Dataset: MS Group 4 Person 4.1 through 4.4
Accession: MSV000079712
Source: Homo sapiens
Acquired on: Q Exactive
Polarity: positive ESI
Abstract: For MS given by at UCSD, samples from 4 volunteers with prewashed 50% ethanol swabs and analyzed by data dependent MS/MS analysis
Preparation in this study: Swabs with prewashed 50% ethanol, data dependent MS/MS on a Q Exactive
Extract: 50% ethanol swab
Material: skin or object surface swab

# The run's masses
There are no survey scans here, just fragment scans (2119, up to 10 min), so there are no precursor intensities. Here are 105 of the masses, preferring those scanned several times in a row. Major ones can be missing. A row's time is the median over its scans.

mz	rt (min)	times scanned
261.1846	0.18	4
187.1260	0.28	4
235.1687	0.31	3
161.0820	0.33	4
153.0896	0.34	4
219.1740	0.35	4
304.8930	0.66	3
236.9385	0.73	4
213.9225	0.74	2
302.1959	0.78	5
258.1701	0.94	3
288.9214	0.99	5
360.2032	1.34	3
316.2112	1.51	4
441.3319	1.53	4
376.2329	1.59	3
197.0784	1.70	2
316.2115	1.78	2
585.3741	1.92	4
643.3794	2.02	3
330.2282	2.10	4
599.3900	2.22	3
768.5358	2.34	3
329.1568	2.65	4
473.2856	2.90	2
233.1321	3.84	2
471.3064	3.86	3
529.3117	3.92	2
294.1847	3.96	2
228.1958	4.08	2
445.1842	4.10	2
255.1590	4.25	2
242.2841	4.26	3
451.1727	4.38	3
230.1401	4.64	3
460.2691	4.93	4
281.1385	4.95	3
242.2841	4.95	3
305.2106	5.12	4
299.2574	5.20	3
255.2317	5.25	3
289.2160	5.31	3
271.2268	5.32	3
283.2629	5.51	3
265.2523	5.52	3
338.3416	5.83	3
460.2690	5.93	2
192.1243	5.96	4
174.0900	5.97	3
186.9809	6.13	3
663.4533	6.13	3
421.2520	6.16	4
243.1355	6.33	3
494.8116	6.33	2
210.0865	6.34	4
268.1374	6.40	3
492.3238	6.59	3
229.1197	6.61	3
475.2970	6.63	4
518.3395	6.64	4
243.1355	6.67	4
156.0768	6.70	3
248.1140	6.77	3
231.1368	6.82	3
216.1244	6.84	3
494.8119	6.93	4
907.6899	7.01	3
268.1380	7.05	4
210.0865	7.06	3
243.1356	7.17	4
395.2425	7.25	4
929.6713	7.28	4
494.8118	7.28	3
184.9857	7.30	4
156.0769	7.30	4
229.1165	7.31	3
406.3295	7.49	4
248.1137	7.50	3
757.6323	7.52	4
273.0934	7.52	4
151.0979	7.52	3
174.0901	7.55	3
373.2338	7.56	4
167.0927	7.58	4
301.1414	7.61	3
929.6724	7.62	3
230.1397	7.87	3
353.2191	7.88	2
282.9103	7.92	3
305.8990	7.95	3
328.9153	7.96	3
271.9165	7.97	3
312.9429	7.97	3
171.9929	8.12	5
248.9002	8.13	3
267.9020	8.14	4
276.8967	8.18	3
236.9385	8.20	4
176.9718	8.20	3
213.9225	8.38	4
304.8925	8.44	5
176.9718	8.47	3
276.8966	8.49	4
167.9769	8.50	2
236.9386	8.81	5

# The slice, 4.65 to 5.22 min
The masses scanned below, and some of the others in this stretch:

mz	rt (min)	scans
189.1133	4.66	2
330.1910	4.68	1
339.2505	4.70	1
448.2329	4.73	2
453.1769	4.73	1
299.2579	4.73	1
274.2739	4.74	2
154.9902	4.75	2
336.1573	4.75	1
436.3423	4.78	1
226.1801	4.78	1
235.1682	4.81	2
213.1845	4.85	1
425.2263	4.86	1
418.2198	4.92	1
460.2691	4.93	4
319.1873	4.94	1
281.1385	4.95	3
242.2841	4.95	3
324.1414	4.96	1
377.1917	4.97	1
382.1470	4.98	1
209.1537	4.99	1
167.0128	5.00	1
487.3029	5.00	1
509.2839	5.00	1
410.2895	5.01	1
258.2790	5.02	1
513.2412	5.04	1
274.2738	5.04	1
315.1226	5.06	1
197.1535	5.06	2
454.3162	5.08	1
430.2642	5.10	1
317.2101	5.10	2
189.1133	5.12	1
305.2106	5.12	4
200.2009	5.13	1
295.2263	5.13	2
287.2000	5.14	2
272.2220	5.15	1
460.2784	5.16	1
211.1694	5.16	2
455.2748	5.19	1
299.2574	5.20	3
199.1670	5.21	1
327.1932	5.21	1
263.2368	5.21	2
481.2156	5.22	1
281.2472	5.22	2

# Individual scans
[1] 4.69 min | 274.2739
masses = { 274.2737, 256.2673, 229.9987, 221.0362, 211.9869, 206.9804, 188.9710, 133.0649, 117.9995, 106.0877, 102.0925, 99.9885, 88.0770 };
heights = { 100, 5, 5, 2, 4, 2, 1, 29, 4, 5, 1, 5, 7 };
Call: Ion formula C16H36NO2+; adduct and structure open.

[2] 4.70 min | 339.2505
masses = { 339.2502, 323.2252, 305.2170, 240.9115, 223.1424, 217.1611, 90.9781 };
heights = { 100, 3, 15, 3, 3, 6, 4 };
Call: Best ion formula, uncertain: C18H36NaO4+. A better scan would help confirm this.

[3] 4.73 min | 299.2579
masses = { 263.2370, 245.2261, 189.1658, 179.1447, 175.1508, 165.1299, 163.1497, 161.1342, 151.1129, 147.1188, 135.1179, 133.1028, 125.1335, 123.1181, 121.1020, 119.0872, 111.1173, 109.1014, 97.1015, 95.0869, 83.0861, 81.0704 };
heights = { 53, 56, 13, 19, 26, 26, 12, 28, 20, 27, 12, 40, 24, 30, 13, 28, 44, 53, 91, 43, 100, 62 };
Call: Likely formula C18H34O3 ([M+H]+, ion C18H35O3+). Confidence 0.79.
Structure candidates for C18H34O3 [M+H]+, most likely first: 0.31 FA 18:1+1O, CCCCCCCCC1OC1CCCCCCCC(=O)O | 0.05 10-Oxooctadecanoic acid, CCCCCCCCC(=O)CCCCCCCCC(=O)O | 0.04 12-Oxooctadecanoic acid, CCCCCCC(=O)CCCCCCCCCCC(=O)O | 0.60 something else
Peak assignments: 263.2370: C18H31O+ (loss of 2 H2O) | 151.1129: C10H15O+ | 135.1179: C10H15+ | 125.1335: C9H17+ | 123.1181: C9H15+ | 121.1020: C9H13+ | 111.1173: C8H15+ | 109.1014: C8H13+ | 97.1015: C7H13+ | 83.0861: C6H11+ | 81.0704: C6H9+

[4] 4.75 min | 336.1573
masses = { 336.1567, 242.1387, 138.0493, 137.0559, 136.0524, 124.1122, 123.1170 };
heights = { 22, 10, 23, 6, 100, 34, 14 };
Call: Candidate ion formulas, none certain: C14H27NO6P+, score 0.53. If right, neutral C14H26NO6P, [M+H]+. If C14H27NO6P+: assigned product ions: 124.1122 C8H14N+, 123.1170 C9H15+.

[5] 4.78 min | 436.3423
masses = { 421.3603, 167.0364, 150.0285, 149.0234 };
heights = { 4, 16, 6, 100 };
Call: Ion formula C26H46NO4+; adduct and structure open. Confidence 0.93. Class: Benzene and substituted derivatives. A better scan would help confirm this.
Structure candidates for C26H42O4 [M+NH4]+, most likely first: 0.24 Dinonyl phthalate, CCCCCCCCCOC(=O)c1ccccc1C(=O)OCCCCCCCCC | 0.06 2-octadecoxycarbonylbenzoic acid, CCCCCCCCCCCCCCCCCCOC(=O)c1ccccc1C(=O)O | 0.05 Octyl decyl phthalate, CCCCCCCCCCOC(=O)c1ccccc1C(=O)OCCCCCCCC | 0.04 bis(2-ethylheptyl) benzene-1,2-dicarboxylate, CCCCCC(CC)COC(=O)c1ccccc1C(=O)OCC(CC)CCCCC | 0.03 2-octadecan-5-yloxycarbonylbenzoic acid, CCCCCCCCCCCCCC(CCCC)OC(=O)c1ccccc1C(=O)O | 0.58 something else
Peak assignments: 149.0234: C8H5O3+

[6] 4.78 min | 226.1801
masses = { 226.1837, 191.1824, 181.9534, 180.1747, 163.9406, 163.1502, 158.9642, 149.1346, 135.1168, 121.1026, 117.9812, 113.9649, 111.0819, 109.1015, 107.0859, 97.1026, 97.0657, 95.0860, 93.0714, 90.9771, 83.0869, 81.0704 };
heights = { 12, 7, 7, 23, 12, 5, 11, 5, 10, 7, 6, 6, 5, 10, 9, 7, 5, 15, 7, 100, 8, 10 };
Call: Best ion formula, uncertain: C13H24NO2+. The call may need more than this one scan. Much of the strong signal is not assigned to this ion.

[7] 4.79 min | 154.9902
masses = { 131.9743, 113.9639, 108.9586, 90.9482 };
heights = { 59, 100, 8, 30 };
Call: Reads as inorganic or metal-containing ion. Confidence 0.80.

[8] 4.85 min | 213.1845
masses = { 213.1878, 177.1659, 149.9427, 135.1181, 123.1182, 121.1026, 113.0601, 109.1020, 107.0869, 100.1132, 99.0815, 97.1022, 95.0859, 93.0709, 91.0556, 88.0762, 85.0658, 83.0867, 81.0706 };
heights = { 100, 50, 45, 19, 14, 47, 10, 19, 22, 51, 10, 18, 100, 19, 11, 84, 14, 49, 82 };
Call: Fragments with one fitting formula: 113.0601 C6H9O2+, 109.1020 C8H13+, 95.0859 C7H11+, 81.0706 C6H9+.

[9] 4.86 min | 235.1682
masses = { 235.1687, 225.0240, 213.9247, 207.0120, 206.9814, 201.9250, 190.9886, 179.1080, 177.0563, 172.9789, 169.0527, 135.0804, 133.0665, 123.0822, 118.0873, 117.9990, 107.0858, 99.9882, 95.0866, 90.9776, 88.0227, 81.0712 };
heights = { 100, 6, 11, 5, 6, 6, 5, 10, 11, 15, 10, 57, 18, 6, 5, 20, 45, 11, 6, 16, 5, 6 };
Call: Fragments with one fitting formula: 118.0873 C5H12NO2+, 107.0858 C8H11+.

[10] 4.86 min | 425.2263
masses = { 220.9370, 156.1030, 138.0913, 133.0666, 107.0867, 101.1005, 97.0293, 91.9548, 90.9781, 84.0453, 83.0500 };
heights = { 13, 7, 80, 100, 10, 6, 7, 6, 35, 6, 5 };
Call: Fragments with one fitting formula: 156.1030 C8H14NO2+, 97.0293 C5H5O2+, 83.0500 C5H7O+.

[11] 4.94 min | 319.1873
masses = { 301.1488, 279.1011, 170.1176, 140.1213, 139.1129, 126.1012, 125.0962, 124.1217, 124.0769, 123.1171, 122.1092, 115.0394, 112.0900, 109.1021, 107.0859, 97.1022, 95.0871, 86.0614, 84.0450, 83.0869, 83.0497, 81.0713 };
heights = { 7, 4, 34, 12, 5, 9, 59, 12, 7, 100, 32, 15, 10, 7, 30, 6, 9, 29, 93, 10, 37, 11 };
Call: Likely formula C14H23NO6 ([M+NH4]+, ion C14H27N2O6+). Another ion of the same compound would help confirm this. Confidence 0.71.
Peak assignments: 170.1176: C9H16NO2+ | 139.1129: C9H15O+ | 125.0962: C8H13O+ | 124.0769: C7H10NO+ | 123.1171: C9H15+ | 115.0394: C5H7O3+ | 109.1021: C8H13+ | 107.0859: C8H11+ | 97.1022: C7H13+ | 84.0450: C4H6NO+ | 83.0497: C5H7O+

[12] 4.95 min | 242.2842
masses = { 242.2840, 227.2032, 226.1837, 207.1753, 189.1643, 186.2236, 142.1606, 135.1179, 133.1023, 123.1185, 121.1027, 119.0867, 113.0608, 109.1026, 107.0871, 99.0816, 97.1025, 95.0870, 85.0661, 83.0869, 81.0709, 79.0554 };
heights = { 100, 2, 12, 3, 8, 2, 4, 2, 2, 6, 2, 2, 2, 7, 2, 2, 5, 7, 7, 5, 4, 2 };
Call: Best ion formula, uncertain: C16H36N+.

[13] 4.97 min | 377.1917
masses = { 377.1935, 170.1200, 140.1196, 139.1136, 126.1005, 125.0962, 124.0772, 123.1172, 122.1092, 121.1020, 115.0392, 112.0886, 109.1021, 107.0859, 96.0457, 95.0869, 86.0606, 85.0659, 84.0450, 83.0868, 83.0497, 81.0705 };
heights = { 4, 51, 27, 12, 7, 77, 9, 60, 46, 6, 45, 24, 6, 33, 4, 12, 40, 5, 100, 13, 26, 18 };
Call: Best ion formula, uncertain: C16H29N2O8+. The call may need more than this one scan. Confidence 0.57.
Peak assignments: 377.1935: C16H29N2O8+ (precursor) | 125.0962: C8H13O+ | 123.1172: C9H15+ | 121.1020: C9H13+ | 115.0392: C5H7O3+ | 109.1021: C8H13+ | 107.0859: C8H11+ | 86.0606: C4H8NO+ | 85.0659: C5H9O+ | 84.0450: C4H6NO+ | 83.0497: C5H7O+ | 81.0705: C6H9+

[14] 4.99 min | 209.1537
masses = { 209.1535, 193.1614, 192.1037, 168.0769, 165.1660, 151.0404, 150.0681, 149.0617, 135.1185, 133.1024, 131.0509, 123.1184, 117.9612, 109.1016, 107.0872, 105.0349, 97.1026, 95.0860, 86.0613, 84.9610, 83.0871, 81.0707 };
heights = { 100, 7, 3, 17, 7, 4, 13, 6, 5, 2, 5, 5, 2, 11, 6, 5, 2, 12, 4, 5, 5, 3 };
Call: Ion formula C13H21O2+; adduct and structure open.

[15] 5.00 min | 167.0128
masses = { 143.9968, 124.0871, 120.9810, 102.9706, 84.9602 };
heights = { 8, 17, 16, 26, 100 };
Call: Likely calcium adduct ion: CaC5H7N2O2+. Confidence 0.89.

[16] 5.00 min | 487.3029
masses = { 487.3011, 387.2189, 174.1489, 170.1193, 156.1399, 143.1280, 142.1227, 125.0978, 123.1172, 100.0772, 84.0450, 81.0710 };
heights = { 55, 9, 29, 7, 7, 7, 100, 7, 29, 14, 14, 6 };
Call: Fragments with one fitting formula: 123.1172 C9H15+, 84.0450 C4H6NO+.

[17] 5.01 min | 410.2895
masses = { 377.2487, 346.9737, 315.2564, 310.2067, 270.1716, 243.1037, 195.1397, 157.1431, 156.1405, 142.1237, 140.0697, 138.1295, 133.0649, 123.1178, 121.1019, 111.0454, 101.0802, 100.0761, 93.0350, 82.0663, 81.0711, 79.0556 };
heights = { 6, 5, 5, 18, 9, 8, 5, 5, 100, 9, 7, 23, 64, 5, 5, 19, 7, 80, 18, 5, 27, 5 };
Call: Fragments with one fitting formula: 142.1237 C8H16NO+, 121.1019 C9H13+, 100.0761 C5H10NO+.

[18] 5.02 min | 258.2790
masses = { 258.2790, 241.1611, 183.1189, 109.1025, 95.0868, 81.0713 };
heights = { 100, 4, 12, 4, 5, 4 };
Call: Best ion formula, uncertain: C16H36NO+.

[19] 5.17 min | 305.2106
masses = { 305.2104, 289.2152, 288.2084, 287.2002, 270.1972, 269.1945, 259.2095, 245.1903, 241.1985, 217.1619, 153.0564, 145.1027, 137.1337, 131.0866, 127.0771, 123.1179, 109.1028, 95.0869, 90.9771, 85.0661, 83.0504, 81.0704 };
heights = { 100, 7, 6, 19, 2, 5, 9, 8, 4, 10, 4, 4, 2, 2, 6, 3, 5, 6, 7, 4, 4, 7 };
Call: Ion formula C19H29O3+; adduct and structure open.

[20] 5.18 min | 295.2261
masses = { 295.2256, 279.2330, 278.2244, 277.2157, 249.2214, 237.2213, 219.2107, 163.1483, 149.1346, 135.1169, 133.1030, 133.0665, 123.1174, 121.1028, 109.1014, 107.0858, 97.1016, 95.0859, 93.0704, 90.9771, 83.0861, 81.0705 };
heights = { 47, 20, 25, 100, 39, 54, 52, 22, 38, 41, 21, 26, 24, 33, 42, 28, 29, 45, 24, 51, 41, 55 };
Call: Ion formula C18H31O3+; adduct and structure open. Confidence 0.93.
Peak assignments: 295.2256: C18H31O3+ (precursor) | 278.2244: C18H30O2+• | 249.2214: C17H29O+ (loss of CH2O2) | 237.2213: C16H29O+ (loss of C2H2O2) | 219.2107: C16H27+ (loss of C2H4O3) | 163.1483: C12H19+ | 135.1169: C10H15+ | 123.1174: C9H15+ | 109.1014: C8H13+ | 107.0858: C8H11+ | 97.1016: C7H13+ | 95.0859: C7H11+ | 93.0704: C7H9+ | 83.0861: C6H11+ | 81.0705: C6H9+

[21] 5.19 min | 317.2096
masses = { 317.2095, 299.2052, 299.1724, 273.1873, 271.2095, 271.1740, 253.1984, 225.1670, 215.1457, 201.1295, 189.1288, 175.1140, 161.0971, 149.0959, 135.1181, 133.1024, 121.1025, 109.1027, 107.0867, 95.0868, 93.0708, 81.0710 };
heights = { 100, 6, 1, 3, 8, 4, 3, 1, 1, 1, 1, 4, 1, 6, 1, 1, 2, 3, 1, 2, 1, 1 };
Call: Fragments with one fitting formula: 93.0708 C7H9+.

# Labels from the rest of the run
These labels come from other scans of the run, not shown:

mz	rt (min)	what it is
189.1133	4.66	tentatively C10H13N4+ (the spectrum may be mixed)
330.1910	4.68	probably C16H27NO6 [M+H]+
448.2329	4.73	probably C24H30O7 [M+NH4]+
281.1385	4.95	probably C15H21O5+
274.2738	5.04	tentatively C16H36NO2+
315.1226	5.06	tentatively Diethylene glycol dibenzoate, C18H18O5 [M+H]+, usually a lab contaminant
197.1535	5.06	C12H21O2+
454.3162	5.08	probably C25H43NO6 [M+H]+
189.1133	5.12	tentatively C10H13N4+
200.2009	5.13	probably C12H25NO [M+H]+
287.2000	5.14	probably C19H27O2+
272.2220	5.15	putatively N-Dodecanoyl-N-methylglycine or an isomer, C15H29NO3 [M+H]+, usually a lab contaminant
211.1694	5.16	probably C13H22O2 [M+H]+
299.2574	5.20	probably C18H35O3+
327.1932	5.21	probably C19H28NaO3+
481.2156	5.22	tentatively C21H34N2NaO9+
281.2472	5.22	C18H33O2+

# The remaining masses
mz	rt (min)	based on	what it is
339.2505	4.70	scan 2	tentatively C18H36NaO4+
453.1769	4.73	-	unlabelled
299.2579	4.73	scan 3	probably C18H34O3 [M+H]+
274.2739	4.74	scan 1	probably C16H36NO2+
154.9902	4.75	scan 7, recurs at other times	probably an inorganic or metal-containing ion (perhaps background, or a peak's tail)
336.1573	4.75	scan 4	unlabelled
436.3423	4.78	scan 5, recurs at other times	probably C26H46NO4+ (perhaps background, or a peak's tail)
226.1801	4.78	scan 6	tentatively C13H24NO2+ (the spectrum may be mixed)
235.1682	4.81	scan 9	unlabelled
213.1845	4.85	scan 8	unlabelled
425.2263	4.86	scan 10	unlabelled
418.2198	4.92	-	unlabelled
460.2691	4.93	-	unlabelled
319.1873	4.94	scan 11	probably C14H23NO6 [M+NH4]+
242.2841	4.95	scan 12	tentatively C16H36N+
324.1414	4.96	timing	probably [M+Na]+ of the molecule that gives 319.1873 (C14H23NO6)
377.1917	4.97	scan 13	tentatively C16H29N2O8+
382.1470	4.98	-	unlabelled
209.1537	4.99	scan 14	probably C13H21O2+
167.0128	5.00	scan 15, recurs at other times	probably a calcium adduct ion (perhaps background, or a peak's tail)
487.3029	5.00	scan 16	unlabelled
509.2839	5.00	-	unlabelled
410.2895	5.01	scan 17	unlabelled
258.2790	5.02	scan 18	tentatively C16H36NO+
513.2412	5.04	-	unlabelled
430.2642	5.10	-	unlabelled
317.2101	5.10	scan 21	unlabelled
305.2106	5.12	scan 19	probably C19H29O3+
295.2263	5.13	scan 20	C18H31O3+
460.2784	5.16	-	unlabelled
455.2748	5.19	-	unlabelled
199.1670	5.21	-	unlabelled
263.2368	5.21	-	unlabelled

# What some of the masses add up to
- At 4.94 min, 2 masses probably come from one molecule, C14H23NO6: 319.1873 [M+NH4]+ and 324.1414 [M+Na]+.